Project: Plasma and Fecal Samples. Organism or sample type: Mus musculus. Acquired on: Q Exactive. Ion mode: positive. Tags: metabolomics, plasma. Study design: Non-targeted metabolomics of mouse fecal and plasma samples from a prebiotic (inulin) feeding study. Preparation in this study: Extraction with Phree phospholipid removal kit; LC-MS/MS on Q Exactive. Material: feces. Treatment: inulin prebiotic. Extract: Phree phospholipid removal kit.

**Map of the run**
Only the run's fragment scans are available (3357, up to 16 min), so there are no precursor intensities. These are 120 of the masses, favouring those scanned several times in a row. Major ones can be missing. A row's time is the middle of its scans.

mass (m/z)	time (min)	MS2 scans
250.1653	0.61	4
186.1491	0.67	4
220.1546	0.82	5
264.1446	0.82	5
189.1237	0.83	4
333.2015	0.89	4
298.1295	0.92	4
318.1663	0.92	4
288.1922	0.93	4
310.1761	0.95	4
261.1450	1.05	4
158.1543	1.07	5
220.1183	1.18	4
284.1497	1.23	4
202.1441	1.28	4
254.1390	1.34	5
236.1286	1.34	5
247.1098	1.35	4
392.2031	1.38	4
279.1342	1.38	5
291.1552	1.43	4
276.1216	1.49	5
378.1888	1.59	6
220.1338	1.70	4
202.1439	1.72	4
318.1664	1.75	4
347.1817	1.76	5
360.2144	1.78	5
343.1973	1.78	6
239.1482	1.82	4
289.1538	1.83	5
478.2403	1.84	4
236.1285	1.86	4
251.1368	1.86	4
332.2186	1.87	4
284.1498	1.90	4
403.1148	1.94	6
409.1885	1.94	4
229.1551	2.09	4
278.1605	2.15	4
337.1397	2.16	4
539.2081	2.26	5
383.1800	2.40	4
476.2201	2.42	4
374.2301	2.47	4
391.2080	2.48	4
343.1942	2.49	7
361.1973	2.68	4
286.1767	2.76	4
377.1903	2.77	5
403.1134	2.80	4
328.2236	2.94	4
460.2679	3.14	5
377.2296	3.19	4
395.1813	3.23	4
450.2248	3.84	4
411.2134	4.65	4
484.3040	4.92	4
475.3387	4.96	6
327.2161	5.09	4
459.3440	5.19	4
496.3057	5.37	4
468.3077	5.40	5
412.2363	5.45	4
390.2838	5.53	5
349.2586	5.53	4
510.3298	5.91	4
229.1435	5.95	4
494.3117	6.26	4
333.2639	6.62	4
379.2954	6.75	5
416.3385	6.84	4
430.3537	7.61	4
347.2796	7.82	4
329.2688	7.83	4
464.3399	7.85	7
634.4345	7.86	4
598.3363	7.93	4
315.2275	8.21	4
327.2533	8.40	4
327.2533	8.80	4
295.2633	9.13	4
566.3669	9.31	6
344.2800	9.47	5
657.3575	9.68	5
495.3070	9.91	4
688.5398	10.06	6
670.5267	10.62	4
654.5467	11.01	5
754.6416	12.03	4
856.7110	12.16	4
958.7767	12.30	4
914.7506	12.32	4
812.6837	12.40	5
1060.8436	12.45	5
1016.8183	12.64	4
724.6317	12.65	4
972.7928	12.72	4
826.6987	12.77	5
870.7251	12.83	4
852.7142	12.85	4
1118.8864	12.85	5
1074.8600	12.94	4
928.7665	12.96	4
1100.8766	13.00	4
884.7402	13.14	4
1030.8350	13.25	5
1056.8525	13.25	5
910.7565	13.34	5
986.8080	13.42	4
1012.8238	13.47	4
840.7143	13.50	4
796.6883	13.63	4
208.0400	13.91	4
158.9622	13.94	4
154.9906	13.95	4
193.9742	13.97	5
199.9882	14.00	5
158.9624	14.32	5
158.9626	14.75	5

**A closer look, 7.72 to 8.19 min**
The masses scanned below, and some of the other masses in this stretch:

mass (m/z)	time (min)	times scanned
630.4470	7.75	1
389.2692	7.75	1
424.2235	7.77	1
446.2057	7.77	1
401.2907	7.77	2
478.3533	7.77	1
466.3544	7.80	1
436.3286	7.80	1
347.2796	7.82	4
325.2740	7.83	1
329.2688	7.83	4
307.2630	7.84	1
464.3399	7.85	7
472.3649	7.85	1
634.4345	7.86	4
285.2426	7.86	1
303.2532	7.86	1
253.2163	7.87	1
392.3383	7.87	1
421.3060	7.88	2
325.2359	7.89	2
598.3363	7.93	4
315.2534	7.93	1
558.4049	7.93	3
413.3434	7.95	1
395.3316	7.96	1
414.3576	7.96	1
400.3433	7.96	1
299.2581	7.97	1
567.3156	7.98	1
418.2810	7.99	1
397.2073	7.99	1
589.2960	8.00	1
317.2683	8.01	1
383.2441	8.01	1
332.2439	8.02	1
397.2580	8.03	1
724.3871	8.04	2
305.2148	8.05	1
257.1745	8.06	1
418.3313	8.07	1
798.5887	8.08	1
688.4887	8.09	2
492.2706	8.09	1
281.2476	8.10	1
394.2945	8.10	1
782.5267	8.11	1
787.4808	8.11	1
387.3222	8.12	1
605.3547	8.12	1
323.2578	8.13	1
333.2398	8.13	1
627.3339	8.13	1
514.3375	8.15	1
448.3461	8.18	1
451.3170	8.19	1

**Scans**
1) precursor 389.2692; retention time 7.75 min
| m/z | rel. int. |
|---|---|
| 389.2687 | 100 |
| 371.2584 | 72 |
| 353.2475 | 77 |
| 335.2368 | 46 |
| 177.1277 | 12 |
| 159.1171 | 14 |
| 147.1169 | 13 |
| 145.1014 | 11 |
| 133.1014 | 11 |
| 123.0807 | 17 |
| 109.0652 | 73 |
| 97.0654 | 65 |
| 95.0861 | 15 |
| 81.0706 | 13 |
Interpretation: [M+H]+ of C24H36O4; a weak lead is 12beta-Hydroxy-3-oxochol-4-en-24-oic Acid, CC(CCC(=O)O)C1CCC2C3CCC4=CC(=O)CCC4(C)C3CC(O)C12C or something close to it. Estimated probability 0.51. Class: Steroids and steroid derivatives.
Chance of each structure for C24H36O4 [M+H]+: 12beta-Hydroxy-3-oxochol-4-en-24-oic Acid, CC(CCC(=O)O)C1CCC2C3CCC4=CC(=O)CCC4(C)C3CC(O)C12C: 34% | 7alpha-hydroxy-3-oxochol-4-en-24-oate, CC(CCC(=O)O)C1CCC2C3C(O)CC4=CC(=O)CCC4(C)C3CCC12C: 9% | CC(CCC(=O)O)C1CCC2C3CCC4=CC(=O)CCC4(C)C3(O)CCC12C: 6% | 6beta-Hydroxy-3-oxochol-4-en-24-oic Acid, CC(CCC(=O)O)C1CCC2C3CC(O)C4=CC(=O)CCC4(C)C3CCC12C: 6% | not listed: 45%
Assigned peaks: m/z 389.2687 precursor | m/z 371.2584 C24H35O3+ (H2O lost) | m/z 353.2475 C24H33O2+ (2 H2O lost) | m/z 335.2368 C24H31O+ (3 H2O lost) | m/z 177.1277 C12H17O+ | m/z 159.1171 C12H15+ | m/z 147.1169 C11H15+ | m/z 145.1014 C11H13+ | m/z 133.1014 C10H13+ | m/z 123.0807 C8H11O+ | m/z 109.0652 C7H9O+ | m/z 97.0654 C6H9O+ | m/z 95.0861 C7H11+ | m/z 81.0706 C6H9+

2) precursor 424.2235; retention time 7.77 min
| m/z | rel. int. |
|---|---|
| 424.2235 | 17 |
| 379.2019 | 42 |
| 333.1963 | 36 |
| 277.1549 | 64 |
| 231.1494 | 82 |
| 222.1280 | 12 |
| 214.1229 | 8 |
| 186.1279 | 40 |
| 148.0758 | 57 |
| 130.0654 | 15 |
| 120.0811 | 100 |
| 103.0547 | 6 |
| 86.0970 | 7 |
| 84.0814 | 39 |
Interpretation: Ion C24H30N3O4+, likely [M+H]+ of C24H29N3O4; structure open. Estimated probability 0.78. Class: Carboxylic acids and derivatives.
Assigned peaks: m/z 424.2235 precursor | m/z 379.2019 C23H27N2O3+ (CH3NO lost) | m/z 333.1963 C22H25N2O+ (C2H5NO3 lost) | m/z 277.1549 C15H21N2O3+ (C9H9NO lost) | m/z 231.1494 C14H19N2O+ (C10H11NO3 lost) | m/z 222.1280 C16H16N+ | m/z 214.1229 C14H16NO+ | m/z 186.1279 C13H16N+ | m/z 148.0758 C9H10NO+ | m/z 130.0654 C9H8N+ | m/z 120.0811 C8H10N+ | m/z 103.0547 C8H7+ | m/z 86.0970 C5H12N+ | m/z 84.0814 C5H10N+

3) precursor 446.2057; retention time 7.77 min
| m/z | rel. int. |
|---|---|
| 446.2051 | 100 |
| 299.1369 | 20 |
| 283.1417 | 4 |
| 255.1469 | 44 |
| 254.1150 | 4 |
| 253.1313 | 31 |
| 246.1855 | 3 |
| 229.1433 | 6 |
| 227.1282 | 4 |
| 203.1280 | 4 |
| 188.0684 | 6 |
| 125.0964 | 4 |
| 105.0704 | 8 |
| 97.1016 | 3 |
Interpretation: Comes out with scan 2, and the two masses fit one molecule, C24H29N3O4, as [M+H]+ there and [M+Na]+ here. So this ion is probably C24H29N3NaO4+.
Assigned peaks: m/z 446.2051 precursor | m/z 299.1369 C15H20N2NaO3+ (C9H9NO lost) | m/z 283.1417 C15H20N2NaO2+ (C9H9NO2 lost) | m/z 255.1469 C14H20N2NaO+ (C10H9NO3 lost) | m/z 253.1313 C14H18N2NaO+ (C10H11NO3 lost) | m/z 246.1855 C16H24NO+ | m/z 229.1433 C12H21O4+ | m/z 227.1282 C12H19O4+ | m/z 203.1280 C10H19O4+ | m/z 188.0684 C9H11NNaO2+ | m/z 125.0964 C8H13O+ | m/z 105.0704 C8H9+ | m/z 97.1016 C7H13+

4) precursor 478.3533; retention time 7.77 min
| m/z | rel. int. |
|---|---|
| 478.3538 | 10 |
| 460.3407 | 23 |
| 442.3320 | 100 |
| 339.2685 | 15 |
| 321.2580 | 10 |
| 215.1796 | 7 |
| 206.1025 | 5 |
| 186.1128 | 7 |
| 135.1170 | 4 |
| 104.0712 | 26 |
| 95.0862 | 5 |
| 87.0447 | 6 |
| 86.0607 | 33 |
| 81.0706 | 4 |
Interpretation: Ion C28H48NO5+, likely [M+H]+ of C28H47NO5; structure open. Estimated probability 0.95. Class: Steroids and steroid derivatives.
Chance of each structure for C28H47NO5 [M+H]+: CC(CCC(=O)NCCCC(=O)O)C1CCC2C3CCC4CC(O)CCC4(C)C3CC(O)C12C (in silico): 12% | not listed: 88%
Assigned peaks: m/z 478.3538 precursor | m/z 442.3320 C28H44NO3+ (2 H2O lost) | m/z 215.1796 C16H23+ | m/z 206.1025 C8H16NO5+ | m/z 186.1128 C9H16NO3+ | m/z 104.0712 C4H10NO2+ | m/z 95.0862 C7H11+ | m/z 87.0447 C4H7O2+ | m/z 86.0607 C4H8NO+ | m/z 81.0706 C6H9+

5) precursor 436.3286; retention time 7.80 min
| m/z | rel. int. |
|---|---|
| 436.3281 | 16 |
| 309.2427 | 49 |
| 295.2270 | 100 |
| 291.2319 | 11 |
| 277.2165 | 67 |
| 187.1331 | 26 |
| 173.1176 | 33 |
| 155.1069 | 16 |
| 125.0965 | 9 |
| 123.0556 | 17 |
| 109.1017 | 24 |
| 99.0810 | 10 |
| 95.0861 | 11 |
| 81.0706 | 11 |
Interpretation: Small ions: 125.0965 C8H13O+, 123.0556 C6H7N2O+, 109.1017 C8H13+, 99.0810 C6H11O+, 95.0861 C7H11+, 81.0706 C6H9+. Ranked ion formulas (unconfirmed): C23H42N5O3+ 0.33.

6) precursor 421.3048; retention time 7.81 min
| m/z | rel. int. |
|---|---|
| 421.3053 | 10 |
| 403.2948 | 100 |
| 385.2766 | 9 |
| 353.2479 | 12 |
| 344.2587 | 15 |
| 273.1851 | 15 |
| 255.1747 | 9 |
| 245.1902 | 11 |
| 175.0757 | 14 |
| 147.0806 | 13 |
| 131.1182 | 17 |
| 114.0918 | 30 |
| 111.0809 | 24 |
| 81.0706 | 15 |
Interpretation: Ion C24H41N2O4+, likely [M+H]+ of C24H40N2O4; structure open. Estimated probability 0.80.
Assigned peaks: m/z 421.3053 precursor | m/z 403.2948 C24H39N2O3+ (H2O lost) | m/z 344.2587 C22H34NO2+ (C2H7NO2 lost) | m/z 273.1851 C18H25O2+ (C6H16N2O2 lost) | m/z 245.1902 C17H25O+ (C7H16N2O3 lost) | m/z 175.0757 C11H11O2+ | m/z 147.0806 C10H11O+ | m/z 131.1182 C6H15N2O+ | m/z 114.0918 C6H12NO+ | m/z 111.0809 C7H11O+ | m/z 81.0706 C6H9+

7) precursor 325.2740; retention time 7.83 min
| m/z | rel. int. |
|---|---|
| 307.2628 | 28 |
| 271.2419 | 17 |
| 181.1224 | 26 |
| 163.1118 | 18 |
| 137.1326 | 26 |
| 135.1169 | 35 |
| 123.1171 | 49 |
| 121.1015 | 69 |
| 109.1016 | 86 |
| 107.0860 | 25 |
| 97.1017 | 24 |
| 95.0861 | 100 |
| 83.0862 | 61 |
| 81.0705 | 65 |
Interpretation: Ion formula C20H37O3+; adduct and structure open. Estimated probability 0.99.
Assigned peaks: m/z 307.2628 C20H35O2+ (H2O lost) | m/z 271.2419 C20H31+ (3 H2O lost) | m/z 181.1224 C11H17O2+ (C9H20O lost) | m/z 163.1118 C11H15O+ | m/z 137.1326 C10H17+ (C10H20O3 lost) | m/z 135.1169 C10H15+ (C10H22O3 lost) | m/z 123.1171 C9H15+ | m/z 121.1015 C9H13+ | m/z 109.1016 C8H13+ | m/z 107.0860 C8H11+ | m/z 97.1017 C7H13+ | m/z 95.0861 C7H11+ | m/z 83.0862 C6H11+ | m/z 81.0705 C6H9+

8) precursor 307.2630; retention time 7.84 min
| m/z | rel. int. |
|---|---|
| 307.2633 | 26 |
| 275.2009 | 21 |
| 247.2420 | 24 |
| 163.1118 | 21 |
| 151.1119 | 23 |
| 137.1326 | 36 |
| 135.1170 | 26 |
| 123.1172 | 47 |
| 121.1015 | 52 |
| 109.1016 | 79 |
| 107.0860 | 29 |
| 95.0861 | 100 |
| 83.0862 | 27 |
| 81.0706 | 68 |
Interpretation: Ion formula C20H35O2+; adduct and structure open. Estimated probability 1.00.
Assigned peaks: m/z 307.2633 precursor | m/z 247.2420 C18H31+ (C2H4O2 lost) | m/z 163.1118 C11H15O+ (C9H20O lost) | m/z 151.1119 C10H15O+ (C10H20O lost) | m/z 137.1326 C10H17+ (C10H18O2 lost) | m/z 135.1170 C10H15+ (C10H20O2 lost) | m/z 123.1172 C9H15+ (C11H20O2 lost) | m/z 121.1015 C9H13+ (C11H22O2 lost) | m/z 109.1016 C8H13+ (C12H22O2 lost) | m/z 107.0860 C8H11+ | m/z 95.0861 C7H11+ | m/z 83.0862 C6H11+ | m/z 81.0706 C6H9+

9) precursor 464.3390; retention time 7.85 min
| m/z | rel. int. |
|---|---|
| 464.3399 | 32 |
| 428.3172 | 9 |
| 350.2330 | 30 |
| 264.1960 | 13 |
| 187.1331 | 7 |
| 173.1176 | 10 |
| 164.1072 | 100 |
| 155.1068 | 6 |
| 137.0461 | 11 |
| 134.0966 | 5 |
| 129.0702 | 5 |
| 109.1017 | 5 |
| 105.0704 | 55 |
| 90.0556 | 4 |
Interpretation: [M+H]+ of C27H45NO5; a weak lead is Ala-DCA, CC(NC(=O)CCC(C)C1CCC2C3CCC4CC(O)CCC4(C)C3CC(O)C12C)C(=O)O or something close to it. This scan alone may not settle the call. Estimated probability 0.64.
Assigned peaks: m/z 464.3399 precursor | m/z 428.3172 C27H42NO3+ (2 H2O lost) | m/z 350.2330 C20H32NO4+ (C7H14O lost) | m/z 264.1960 C16H26NO2+ | m/z 187.1331 C10H19O3+ | m/z 173.1176 C9H17O3+ | m/z 164.1072 C10H14NO+ | m/z 155.1068 C9H15O2+ | m/z 134.0966 C9H12N+ | m/z 129.0702 C10H9+ | m/z 109.1017 C8H13+ | m/z 105.0704 C8H9+

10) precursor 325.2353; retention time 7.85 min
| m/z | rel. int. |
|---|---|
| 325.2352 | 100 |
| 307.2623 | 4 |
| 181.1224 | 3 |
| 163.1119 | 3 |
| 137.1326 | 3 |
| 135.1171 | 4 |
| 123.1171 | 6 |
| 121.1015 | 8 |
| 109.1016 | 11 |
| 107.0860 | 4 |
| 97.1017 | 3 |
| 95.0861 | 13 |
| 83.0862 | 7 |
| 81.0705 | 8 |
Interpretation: Tentative composition C17H34NaO4+. Estimated probability 0.76.
Assigned peaks: m/z 325.2352 precursor | m/z 163.1119 C11H15O+ | m/z 137.1326 C10H17+ | m/z 135.1171 C10H15+ | m/z 123.1171 C9H15+ | m/z 121.1015 C9H13+ | m/z 109.1016 C8H13+ | m/z 107.0860 C8H11+ | m/z 97.1017 C7H13+ | m/z 95.0861 C7H11+ | m/z 83.0862 C6H11+ | m/z 81.0705 C6H9+

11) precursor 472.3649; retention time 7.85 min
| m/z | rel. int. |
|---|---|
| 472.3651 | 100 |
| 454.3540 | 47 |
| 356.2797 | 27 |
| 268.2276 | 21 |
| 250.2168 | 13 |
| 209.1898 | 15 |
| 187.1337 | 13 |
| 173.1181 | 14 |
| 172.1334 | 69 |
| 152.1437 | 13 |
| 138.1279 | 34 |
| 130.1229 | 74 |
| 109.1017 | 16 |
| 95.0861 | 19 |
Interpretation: Tentative composition C26H50NO6+. This spectrum alone may not be enough to confirm it. Estimated probability 0.53.
Assigned peaks: m/z 472.3651 precursor | m/z 454.3540 C26H48NO5+ (H2O lost) | m/z 356.2797 C20H38NO4+ (C6H12O2 lost) | m/z 268.2276 C16H30NO2+ | m/z 250.2168 C16H28NO+ | m/z 209.1898 C14H25O+ | m/z 187.1337 C10H19O3+ | m/z 173.1181 C9H17O3+ | m/z 172.1334 C9H18NO2+ | m/z 152.1437 C10H18N+ | m/z 109.1017 C8H13+ | m/z 95.0861 C7H11+

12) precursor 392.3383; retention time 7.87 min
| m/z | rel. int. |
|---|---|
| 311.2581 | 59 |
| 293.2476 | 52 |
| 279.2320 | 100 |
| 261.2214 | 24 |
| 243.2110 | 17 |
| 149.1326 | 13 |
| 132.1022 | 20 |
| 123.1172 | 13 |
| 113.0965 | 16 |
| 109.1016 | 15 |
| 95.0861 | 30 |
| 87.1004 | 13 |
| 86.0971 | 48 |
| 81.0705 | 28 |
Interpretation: Tentative composition C21H46NO5+. This scan alone may not settle the call. Estimated probability 0.61.
Assigned peaks: m/z 311.2581 C19H35O3+ | m/z 293.2476 C19H33O2+ | m/z 279.2320 C18H31O2+ | m/z 261.2214 C18H29O+ | m/z 149.1326 C11H17+ | m/z 123.1172 C9H15+ | m/z 113.0965 C7H13O+ | m/z 109.1016 C8H13+ | m/z 95.0861 C7H11+ | m/z 81.0705 C6H9+

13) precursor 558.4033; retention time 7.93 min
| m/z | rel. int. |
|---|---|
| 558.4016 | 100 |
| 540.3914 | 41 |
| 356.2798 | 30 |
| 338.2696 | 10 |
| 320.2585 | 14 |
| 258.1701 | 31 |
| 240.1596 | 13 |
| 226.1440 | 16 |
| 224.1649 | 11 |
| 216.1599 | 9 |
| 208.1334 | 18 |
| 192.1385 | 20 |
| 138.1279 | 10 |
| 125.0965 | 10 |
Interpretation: Ranked ion formulas (unconfirmed): C30H56NO8+ 0.59. Top candidate: [M+H]+ of C30H55NO8. Under C30H56NO8+: fragment formulas: 540.3914 C30H54NO7+, 356.2798 C20H38NO4+, 338.2696 C20H36NO3+, 320.2585 C20H34NO2+, 258.1701 C13H24NO4+, 240.1596 C13H22NO3+, 226.1440 C12H20NO3+, 224.1649 C13H22NO2+, 216.1599 C11H22NO3+, 208.1334 C12H18NO2+, 192.1385 C12H18NO+, 138.1279 C9H16N+, 125.0965 C8H13O+.

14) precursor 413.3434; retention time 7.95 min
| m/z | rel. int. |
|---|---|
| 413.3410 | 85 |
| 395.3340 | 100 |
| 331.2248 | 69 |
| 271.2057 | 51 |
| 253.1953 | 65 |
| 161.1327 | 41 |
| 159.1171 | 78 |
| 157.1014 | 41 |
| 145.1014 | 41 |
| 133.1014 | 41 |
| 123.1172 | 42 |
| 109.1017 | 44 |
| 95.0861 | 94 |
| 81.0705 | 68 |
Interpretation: Level 4: C28H44O2 | [M+H]+.
Assigned peaks: m/z 413.3410 precursor | m/z 395.3340 C28H43O+ (H2O lost) | m/z 271.2057 C19H27O+ (C9H18O lost) | m/z 253.1953 C19H25+ (C9H20O2 lost) | m/z 161.1327 C12H17+ | m/z 159.1171 C12H15+ | m/z 157.1014 C12H13+ | m/z 145.1014 C11H13+ | m/z 133.1014 C10H13+ | m/z 123.1172 C9H15+ | m/z 109.1017 C8H13+ | m/z 95.0861 C7H11+ | m/z 81.0705 C6H9+

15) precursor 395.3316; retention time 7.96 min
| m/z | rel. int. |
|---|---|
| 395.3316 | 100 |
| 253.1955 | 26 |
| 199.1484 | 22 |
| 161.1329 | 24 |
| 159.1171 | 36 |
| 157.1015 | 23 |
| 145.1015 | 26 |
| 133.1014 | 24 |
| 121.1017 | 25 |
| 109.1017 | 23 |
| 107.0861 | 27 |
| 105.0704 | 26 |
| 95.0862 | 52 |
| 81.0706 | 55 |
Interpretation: Appears at about the same time as scan 14, and the two masses fit one molecule, C28H44O2, as [M+H]+ there and [M+H-H2O]+ here. So this ion is probably C28H43O+.
Assigned peaks: m/z 395.3316 precursor | m/z 253.1955 C19H25+ (C9H18O lost) | m/z 199.1484 C15H19+ (C13H24O lost) | m/z 161.1329 C12H17+ | m/z 159.1171 C12H15+ | m/z 157.1015 C12H13+ | m/z 145.1015 C11H13+ | m/z 133.1014 C10H13+ | m/z 121.1017 C9H13+ | m/z 109.1017 C8H13+ | m/z 107.0861 C8H11+ | m/z 105.0704 C8H9+ | m/z 95.0862 C7H11+ | m/z 81.0706 C6H9+

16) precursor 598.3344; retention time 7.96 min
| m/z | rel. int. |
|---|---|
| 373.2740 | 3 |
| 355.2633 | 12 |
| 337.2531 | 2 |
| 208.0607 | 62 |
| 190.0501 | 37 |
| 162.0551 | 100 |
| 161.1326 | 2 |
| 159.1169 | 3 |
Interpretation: Ranked ion formulas (unconfirmed): C27H53NO11P+ 0.53; C32H49NNaO8+ 0.13. Top candidate: [M+H]+ of C27H52NO11P. Under C27H53NO11P+: assigned ions: 208.0607 C10H10NO4+, 190.0501 C10H8NO3+, 162.0551 C9H8NO2+.

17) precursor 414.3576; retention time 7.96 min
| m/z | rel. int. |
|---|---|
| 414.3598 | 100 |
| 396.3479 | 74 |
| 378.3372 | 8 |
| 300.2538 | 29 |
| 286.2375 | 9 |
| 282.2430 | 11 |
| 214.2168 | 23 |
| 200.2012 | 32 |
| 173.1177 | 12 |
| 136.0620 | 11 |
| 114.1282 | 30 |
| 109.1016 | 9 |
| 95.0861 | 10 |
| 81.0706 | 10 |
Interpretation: Ion formula C24H48NO4+; adduct and structure open. Estimated probability 0.96.
Assigned peaks: m/z 414.3598 precursor | m/z 396.3479 C24H46NO3+ (H2O lost) | m/z 378.3372 C24H44NO2+ (2 H2O lost) | m/z 300.2538 C17H34NO3+ (C7H14O lost) | m/z 286.2375 C16H32NO3+ (C8H16O lost) | m/z 282.2430 C17H32NO2+ (C7H16O2 lost) | m/z 214.2168 C13H28NO+ | m/z 200.2012 C12H26NO+ | m/z 173.1177 C9H17O3+ | m/z 114.1282 C7H16N+ | m/z 109.1016 C8H13+ | m/z 95.0861 C7H11+ | m/z 81.0706 C6H9+

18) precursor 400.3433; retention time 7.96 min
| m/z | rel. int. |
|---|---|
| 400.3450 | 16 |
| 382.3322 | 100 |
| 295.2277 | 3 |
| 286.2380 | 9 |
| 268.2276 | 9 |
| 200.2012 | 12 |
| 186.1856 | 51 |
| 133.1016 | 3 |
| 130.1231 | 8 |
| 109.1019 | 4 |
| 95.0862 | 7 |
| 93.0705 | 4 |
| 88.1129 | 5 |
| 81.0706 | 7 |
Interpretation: Ion formula C23H46NO4+; adduct and structure open. Estimated probability 0.99.
Assigned peaks: m/z 400.3450 precursor | m/z 382.3322 C23H44NO3+ (H2O lost) | m/z 286.2380 C16H32NO3+ (C7H14O lost) | m/z 268.2276 C16H30NO2+ (C7H16O2 lost) | m/z 200.2012 C12H26NO+ | m/z 186.1856 C11H24NO+ | m/z 130.1231 C7H16NO+ | m/z 95.0862 C7H11+ | m/z 88.1129 C5H14N+ | m/z 81.0706 C6H9+

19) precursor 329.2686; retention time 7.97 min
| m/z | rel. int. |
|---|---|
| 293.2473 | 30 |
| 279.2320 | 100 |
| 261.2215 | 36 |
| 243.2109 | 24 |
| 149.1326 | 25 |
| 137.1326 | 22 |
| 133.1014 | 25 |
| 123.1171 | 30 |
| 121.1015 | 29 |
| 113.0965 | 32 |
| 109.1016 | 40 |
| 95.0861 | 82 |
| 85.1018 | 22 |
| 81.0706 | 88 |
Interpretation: A weak lead: FA 18:1;O2 methyl ester, C19H36O4, [M+H]+. Estimated probability 0.69.
Assigned peaks: m/z 293.2473 C19H33O2+ (2 H2O lost) | m/z 279.2320 C18H31O2+ | m/z 261.2215 C18H29O+ | m/z 243.2109 C18H27+ | m/z 149.1326 C11H17+ | m/z 137.1326 C10H17+ (C9H20O4 lost) | m/z 133.1014 C10H13+ | m/z 123.1171 C9H15+ | m/z 121.1015 C9H13+ | m/z 113.0965 C7H13O+ | m/z 109.1016 C8H13+ | m/z 95.0861 C7H11+ | m/z 85.1018 C6H13+ | m/z 81.0706 C6H9+

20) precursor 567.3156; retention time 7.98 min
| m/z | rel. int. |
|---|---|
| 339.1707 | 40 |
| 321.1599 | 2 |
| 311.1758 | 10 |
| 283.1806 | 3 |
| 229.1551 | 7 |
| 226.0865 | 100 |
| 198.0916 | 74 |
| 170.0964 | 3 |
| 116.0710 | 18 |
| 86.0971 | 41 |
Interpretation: Tentative composition C31H43N4O6+. This scan alone may not settle the call. Estimated probability 0.66.
Assigned peaks: m/z 339.1707 C20H23N2O3+ | m/z 311.1758 C19H23N2O2+ | m/z 229.1551 C11H21N2O3+ | m/z 226.0865 C14H12NO2+ | m/z 198.0916 C13H12NO+ | m/z 116.0710 C5H10NO2+ | m/z 86.0971 C5H12N+

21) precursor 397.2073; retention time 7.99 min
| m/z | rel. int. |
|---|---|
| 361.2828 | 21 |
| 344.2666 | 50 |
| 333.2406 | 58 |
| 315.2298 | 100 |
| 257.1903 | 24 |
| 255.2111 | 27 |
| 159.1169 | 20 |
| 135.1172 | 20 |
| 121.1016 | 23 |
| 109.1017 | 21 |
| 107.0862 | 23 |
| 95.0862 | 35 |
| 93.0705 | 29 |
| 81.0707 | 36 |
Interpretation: Small ions: 159.1169 C12H15+, 135.1172 C10H15+, 121.1016 C9H13+, 109.1017 C8H13+, 107.0862 C8H11+, 95.0862 C7H11+, 93.0705 C7H9+, 81.0707 C6H9+.

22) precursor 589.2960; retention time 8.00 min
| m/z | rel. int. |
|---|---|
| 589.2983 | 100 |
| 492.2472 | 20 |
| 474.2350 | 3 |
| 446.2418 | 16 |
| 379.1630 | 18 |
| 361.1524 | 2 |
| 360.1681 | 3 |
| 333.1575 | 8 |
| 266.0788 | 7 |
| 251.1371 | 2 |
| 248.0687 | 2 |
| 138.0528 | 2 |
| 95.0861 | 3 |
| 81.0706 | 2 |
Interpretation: Ion C31H42N4NaO6+, likely [M+Na]+ of C31H42N4O6; structure open. Estimated probability 0.78.
Assigned peaks: m/z 589.2983 precursor | m/z 492.2472 C26H35N3NaO5+ (C5H7NO lost) | m/z 446.2418 C25H33N3NaO3+ (C6H9NO3 lost) | m/z 360.1681 C20H23N3NaO2+ | m/z 251.1371 C11H20N2NaO3+ | m/z 248.0687 C14H11NNaO2+ | m/z 138.0528 C5H9NNaO2+ | m/z 95.0861 C7H11+ | m/z 81.0706 C6H9+

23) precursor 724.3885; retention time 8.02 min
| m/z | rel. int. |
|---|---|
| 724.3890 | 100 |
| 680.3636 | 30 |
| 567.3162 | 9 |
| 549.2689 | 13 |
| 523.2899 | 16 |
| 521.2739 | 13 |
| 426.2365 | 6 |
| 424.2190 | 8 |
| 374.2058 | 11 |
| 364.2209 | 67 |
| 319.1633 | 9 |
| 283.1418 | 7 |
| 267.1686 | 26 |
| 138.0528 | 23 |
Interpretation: Tentative composition C36H55N5NaO9+. This ion alone may not settle the call. Estimated probability 0.71.
Assigned peaks: m/z 724.3890 precursor | m/z 680.3636 C34H51N5NaO8+ (C2H4O lost) | m/z 567.3162 C29H44N4NaO6+ (C7H11NO3 lost) | m/z 549.2689 C28H38N4NaO6+ (C8H17NO3 lost) | m/z 267.1686 C12H24N2NaO3+ | m/z 138.0528 C5H9NNaO2+

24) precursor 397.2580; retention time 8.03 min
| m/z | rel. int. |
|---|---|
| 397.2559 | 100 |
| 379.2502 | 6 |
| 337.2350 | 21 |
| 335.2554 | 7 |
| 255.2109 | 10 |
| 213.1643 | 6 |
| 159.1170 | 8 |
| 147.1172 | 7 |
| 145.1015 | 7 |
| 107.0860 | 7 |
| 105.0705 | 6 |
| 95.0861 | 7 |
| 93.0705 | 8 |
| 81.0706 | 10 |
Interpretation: Small ions: 159.1170 C12H15+, 147.1172 C11H15+, 145.1015 C11H13+, 107.0860 C8H11+, 105.0705 C8H9+, 95.0861 C7H11+, 93.0705 C7H9+, 81.0706 C6H9+. Ranked ion formulas (unconfirmed): C20H38NaO6+ 0.10.

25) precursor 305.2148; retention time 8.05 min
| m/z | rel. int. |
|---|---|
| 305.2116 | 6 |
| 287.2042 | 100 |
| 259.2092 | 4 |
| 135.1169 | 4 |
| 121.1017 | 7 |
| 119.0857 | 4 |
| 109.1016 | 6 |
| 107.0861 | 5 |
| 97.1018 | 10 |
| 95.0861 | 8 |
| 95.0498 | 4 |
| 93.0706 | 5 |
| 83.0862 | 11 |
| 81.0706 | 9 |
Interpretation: Level 4: C16H33O3S+.
Assigned peaks: m/z 287.2042 C16H31O2S+ (H2O lost) | m/z 259.2092 C15H31OS+ (CH2O2 lost) | m/z 135.1169 C10H15+ | m/z 121.1017 C9H13+ | m/z 119.0857 C9H11+ | m/z 109.1016 C8H13+ | m/z 107.0861 C8H11+ | m/z 97.1018 C7H13+ | m/z 95.0861 C7H11+ | m/z 95.0498 C6H7O+ | m/z 93.0706 C7H9+ | m/z 83.0862 C6H11+ | m/z 81.0706 C6H9+

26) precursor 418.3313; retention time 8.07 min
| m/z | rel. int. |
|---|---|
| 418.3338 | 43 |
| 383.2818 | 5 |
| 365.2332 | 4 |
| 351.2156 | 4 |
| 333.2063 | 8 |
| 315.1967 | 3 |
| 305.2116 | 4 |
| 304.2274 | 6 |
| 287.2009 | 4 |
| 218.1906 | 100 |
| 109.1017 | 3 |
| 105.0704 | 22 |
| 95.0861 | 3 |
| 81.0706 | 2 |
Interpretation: Ion formula C26H44NO3+; adduct and structure open. Estimated probability 0.98.
Assigned peaks: m/z 418.3338 precursor | m/z 304.2274 C19H30NO2+ (C7H14O lost) | m/z 287.2009 C19H27O2+ (C7H17NO lost) | m/z 218.1906 C15H24N+ | m/z 105.0704 C8H9+

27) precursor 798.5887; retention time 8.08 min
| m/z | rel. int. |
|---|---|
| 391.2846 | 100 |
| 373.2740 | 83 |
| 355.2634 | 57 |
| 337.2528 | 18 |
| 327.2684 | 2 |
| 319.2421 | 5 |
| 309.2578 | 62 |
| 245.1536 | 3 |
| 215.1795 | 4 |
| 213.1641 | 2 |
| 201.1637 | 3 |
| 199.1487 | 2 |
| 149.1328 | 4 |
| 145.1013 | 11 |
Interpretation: Likely 12-Ketolithocholic acid, CC(CCC(=O)O)C1CCC2C3CCC4CC(O)CCC4(C)C3CC(=O)C12C or a close isomer (C24H38O4, [2M+NH4]+). Estimated probability 0.78. Class: Steroids and steroid derivatives. This ion alone may not settle the call.
Assigned peaks: m/z 391.2846 C24H39O4+ | m/z 373.2740 C24H37O3+ | m/z 355.2634 C24H35O2+ | m/z 337.2528 C24H33O+ | m/z 319.2421 C24H31+ | m/z 309.2578 C23H33+ | m/z 149.1328 C11H17+ | m/z 145.1013 C11H13+

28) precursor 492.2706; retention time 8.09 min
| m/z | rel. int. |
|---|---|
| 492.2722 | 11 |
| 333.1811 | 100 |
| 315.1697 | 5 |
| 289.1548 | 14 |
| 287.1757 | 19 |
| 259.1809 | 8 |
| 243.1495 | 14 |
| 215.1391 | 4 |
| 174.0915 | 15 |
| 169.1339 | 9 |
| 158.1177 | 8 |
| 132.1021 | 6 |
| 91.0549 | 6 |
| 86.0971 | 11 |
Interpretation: Tentative composition C25H38N3O7+. Estimated probability 0.52.
Assigned peaks: m/z 492.2722 precursor | m/z 333.1811 C18H25N2O4+ (C7H13NO3 lost) | m/z 315.1697 C18H23N2O3+ (C7H15NO4 lost) | m/z 289.1548 C16H21N2O3+ | m/z 287.1757 C17H23N2O2+ | m/z 259.1809 C16H23N2O+ | m/z 243.1495 C15H19N2O+ | m/z 215.1391 C10H19N2O3+ | m/z 174.0915 C11H12NO+ | m/z 169.1339 C9H17N2O+ | m/z 158.1177 C8H16NO2+ | m/z 132.1021 C6H14NO2+ | m/z 91.0549 C7H7+ | m/z 86.0971 C5H12N+

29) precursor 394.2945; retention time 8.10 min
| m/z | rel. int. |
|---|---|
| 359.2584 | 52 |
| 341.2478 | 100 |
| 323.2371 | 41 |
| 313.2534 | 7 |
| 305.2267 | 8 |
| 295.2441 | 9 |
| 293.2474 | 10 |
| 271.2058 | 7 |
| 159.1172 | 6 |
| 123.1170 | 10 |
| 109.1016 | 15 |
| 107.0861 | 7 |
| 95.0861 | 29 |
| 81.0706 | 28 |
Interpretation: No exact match. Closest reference: ChenoDeoxyCholic acid, CC(CCC(=O)O)C1CCC2C3C(O)CC4CC(O)CCC4(C)C3CCC12C ([M+NH4]+ 410.3265), shifted by -16.0313 (-CH4). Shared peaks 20, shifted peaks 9. Ion C23H40NO4+, neutral C23H36O4. The link is tentative.
Assigned peaks: m/z 359.2584 C23H35O3+ (H2O + NH3 lost) | m/z 341.2478 C23H33O2+ (2 H2O + NH3 lost) | m/z 323.2371 C23H31O+ | m/z 305.2267 C23H29+ | m/z 159.1172 C12H15+ | m/z 123.1170 C9H15+ | m/z 109.1016 C8H13+ | m/z 107.0861 C8H11+ | m/z 95.0861 C7H11+ | m/z 81.0706 C6H9+

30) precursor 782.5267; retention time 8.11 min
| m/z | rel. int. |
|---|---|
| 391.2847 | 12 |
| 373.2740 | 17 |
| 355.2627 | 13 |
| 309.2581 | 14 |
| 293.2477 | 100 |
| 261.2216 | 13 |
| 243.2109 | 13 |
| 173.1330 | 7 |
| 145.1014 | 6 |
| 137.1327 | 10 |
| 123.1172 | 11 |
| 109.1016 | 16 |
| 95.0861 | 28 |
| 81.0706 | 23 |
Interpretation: Small ions: 173.1330 C13H17+, 145.1014 C11H13+, 137.1327 C10H17+, 123.1172 C9H15+, 109.1016 C8H13+, 95.0861 C7H11+, 81.0706 C6H9+.

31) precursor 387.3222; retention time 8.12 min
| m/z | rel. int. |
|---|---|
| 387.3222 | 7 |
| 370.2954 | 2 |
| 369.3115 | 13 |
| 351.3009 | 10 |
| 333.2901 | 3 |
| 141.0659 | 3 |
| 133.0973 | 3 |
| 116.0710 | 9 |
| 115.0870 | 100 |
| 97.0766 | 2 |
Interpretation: [M+H]+ of C21H42N2O4; a weak lead is 3-hydroxyhexadecanoyl ornithine, CCCCCCCCCCCCCC(O)CC(=O)NC(CCCN)C(=O)O or something close to it. Estimated probability 0.62. Class: Carboxylic acids and derivatives.
Assigned peaks: m/z 387.3222 precursor | m/z 369.3115 C21H41N2O3+ (H2O lost) | m/z 351.3009 C21H39N2O2+ (2 H2O lost) | m/z 116.0710 C5H10NO2+ | m/z 115.0870 C5H11N2O+

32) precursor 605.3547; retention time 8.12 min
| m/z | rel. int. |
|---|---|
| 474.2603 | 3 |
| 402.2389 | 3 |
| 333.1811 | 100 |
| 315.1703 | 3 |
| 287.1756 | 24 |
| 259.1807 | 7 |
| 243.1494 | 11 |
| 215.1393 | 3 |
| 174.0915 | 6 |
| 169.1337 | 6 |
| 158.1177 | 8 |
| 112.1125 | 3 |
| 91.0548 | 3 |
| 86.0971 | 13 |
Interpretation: Tentative composition C31H49N4O8+. Estimated probability 0.59.
Assigned peaks: m/z 333.1811 C18H25N2O4+ | m/z 287.1756 C17H23N2O2+ | m/z 259.1807 C16H23N2O+ | m/z 243.1494 C15H19N2O+ | m/z 174.0915 C11H12NO+ | m/z 169.1337 C9H17N2O+ | m/z 158.1177 C8H16NO2+ | m/z 86.0971 C5H12N+

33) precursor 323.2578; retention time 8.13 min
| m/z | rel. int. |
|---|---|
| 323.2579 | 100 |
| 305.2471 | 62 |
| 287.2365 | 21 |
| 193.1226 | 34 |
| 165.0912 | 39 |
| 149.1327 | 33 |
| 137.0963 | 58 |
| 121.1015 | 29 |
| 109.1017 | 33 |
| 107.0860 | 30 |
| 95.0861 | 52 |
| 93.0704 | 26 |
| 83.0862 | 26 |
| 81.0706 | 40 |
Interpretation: Ion formula C20H35O3+; adduct and structure open. Estimated probability 1.00.
Assigned peaks: m/z 323.2579 precursor | m/z 305.2471 C20H33O2+ (H2O lost) | m/z 287.2365 C20H31O+ (2 H2O lost) | m/z 193.1226 C12H17O2+ (C8H18O lost) | m/z 165.0912 C10H13O2+ (C10H22O lost) | m/z 149.1327 C11H17+ (C9H18O3 lost) | m/z 137.0963 C9H13O+ (C11H22O2 lost) | m/z 121.1015 C9H13+ | m/z 109.1017 C8H13+ | m/z 107.0860 C8H11+ | m/z 95.0861 C7H11+ | m/z 93.0704 C7H9+ | m/z 83.0862 C6H11+ | m/z 81.0706 C6H9+

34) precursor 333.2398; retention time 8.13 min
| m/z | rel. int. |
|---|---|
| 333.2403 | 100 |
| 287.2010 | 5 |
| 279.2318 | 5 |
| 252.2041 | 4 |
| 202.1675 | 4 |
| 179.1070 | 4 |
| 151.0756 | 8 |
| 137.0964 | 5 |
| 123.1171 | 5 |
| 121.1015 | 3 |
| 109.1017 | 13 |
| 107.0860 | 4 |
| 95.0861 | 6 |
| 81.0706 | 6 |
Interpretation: Tentative composition C19H34NaO3+. This ion alone may not settle the call. Estimated probability 0.56.
Assigned peaks: m/z 333.2403 precursor | m/z 279.2318 C18H31O2+ (CH3NaO lost) | m/z 179.1070 C11H15O2+ | m/z 151.0756 C9H11O2+ | m/z 137.0964 C9H13O+ (C10H21NaO2 lost) | m/z 123.1171 C9H15+ | m/z 121.1015 C9H13+ | m/z 109.1017 C8H13+ | m/z 107.0860 C8H11+ | m/z 95.0861 C7H11+ | m/z 81.0706 C6H9+

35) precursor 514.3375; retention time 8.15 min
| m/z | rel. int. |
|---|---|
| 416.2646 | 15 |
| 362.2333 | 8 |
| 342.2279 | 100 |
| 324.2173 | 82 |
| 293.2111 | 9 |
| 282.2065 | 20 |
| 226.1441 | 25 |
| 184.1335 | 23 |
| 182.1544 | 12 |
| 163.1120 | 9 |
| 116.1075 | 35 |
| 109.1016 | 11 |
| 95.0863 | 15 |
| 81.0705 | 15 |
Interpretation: Ranked ion formulas (unconfirmed): C27H48NO8+ 0.77. Under C27H48NO8+: peaks explained: 416.2646 C21H38NO7+, 342.2279 C18H32NO5+, 324.2173 C18H30NO4+, 293.2111 C18H29O3+, 282.2065 C16H28NO3+, 226.1441 C12H20NO3+, 184.1335 C10H18NO2+, 182.1544 C11H20NO+, 163.1120 C11H15O+, 116.1075 C6H14NO+, 109.1016 C8H13+, 95.0863 C7H11+, 81.0705 C6H9+.

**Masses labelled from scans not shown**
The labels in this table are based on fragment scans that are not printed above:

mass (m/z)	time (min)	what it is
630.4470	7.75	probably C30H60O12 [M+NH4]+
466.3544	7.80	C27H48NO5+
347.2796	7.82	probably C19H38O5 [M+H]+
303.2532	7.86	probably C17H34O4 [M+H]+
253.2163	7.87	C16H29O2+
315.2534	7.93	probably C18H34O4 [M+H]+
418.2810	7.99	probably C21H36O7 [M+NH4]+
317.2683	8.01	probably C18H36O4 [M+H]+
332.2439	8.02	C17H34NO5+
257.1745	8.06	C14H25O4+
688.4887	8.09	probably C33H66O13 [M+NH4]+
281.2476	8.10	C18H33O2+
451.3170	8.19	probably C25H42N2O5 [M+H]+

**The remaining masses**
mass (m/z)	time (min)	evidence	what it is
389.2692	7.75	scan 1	tentatively 12beta-Hydroxy-3-oxochol-4-en-24-oic Acid or an isomer, C24H36O4 [M+H]+
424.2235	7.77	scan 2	probably C24H29N3O4 [M+H]+
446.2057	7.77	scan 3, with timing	probably [M+Na]+ of the molecule that gives 424.2235 (C24H29N3O4)
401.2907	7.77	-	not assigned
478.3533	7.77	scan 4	probably C28H47NO5 [M+H]+
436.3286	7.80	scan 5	not assigned
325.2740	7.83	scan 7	C20H37O3+
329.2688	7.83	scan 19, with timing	tentatively FA 18:1;O2 methyl ester, C19H36O4 [M+H]+, though it may just be [M+H-H2O]+ of the molecule that gives 347.2796 (C19H38O5)
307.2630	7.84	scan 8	C20H35O2+
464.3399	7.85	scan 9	tentatively Ala-DCA or an isomer, C27H45NO5 [M+H]+
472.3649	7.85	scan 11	tentatively C26H50NO6+
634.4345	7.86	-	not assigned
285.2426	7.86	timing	probably [M+H-H2O]+ of the molecule that gives 303.2532 (C17H34O4)
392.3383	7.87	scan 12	tentatively C21H46NO5+
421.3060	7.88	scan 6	probably C24H40N2O4 [M+H]+
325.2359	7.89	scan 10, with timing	probably [M+Na]+ of the molecule that gives 303.2532 (C17H34O4)
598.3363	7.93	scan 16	not assigned
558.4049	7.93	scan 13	not assigned
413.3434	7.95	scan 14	probably C28H44O2 [M+H]+
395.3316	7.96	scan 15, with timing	probably [M+H-H2O]+ of the molecule that gives 413.3434 (C28H44O2)
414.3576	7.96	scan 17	C24H48NO4+
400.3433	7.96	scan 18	C23H46NO4+
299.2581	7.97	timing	probably [M+H-H2O]+ of the molecule that gives 317.2683 (C18H36O4)
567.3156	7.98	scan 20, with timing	probably [M+H]+ of the molecule that gives 589.2960 (C31H42N4O6)
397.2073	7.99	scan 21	not assigned
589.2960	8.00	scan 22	probably C31H42N4O6 [M+Na]+
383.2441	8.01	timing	probably [M+H-H2O]+ of the molecule that gives 418.2810 (C21H36O7)
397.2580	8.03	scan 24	not assigned
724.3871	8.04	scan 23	tentatively C36H55N5NaO9+
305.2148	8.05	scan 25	C16H33O3S+
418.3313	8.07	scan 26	C26H44NO3+
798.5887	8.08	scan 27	likely 12-Ketolithocholic acid or an isomer, C24H38O4 [2M+NH4]+
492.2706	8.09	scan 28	tentatively C25H38N3O7+
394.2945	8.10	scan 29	probably C23H36O4 [M+NH4]+
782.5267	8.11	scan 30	not assigned
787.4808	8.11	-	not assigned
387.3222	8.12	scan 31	tentatively 3-hydroxyhexadecanoyl ornithine or an isomer, C21H42N2O4 [M+H]+
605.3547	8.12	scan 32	tentatively C31H49N4O8+
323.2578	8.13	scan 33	C20H35O3+
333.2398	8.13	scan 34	tentatively C19H34NaO3+
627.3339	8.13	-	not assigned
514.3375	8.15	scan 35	not assigned
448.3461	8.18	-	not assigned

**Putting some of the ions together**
- At 7.77 min, 2 masses probably come from one molecule, C24H29N3O4: 424.2235 [M+H]+ and 446.2057 [M+Na]+.
- At 7.86 min, 3 masses probably come from one molecule, C17H34O4: 303.2532 [M+H]+, 325.2359 [M+Na]+ and 285.2426 [M+H-H2O]+.
- At 7.95 min, 2 masses probably come from one molecule, C28H44O2: 413.3434 [M+H]+ and 395.3316 [M+H-H2O]+.
- At 7.99 min, 2 masses probably come from one molecule, C21H36O7: 418.2810 [M+NH4]+ and 383.2441 [M+H-H2O]+.
- At 8.00 min, 2 masses probably come from one molecule, C31H42N4O6: 589.2960 [M+Na]+ and 567.3156 [M+H]+.
- At 8.01 min, 2 masses probably come from one molecule, C18H36O4: 317.2683 [M+H]+ and 299.2581 [M+H-H2O]+.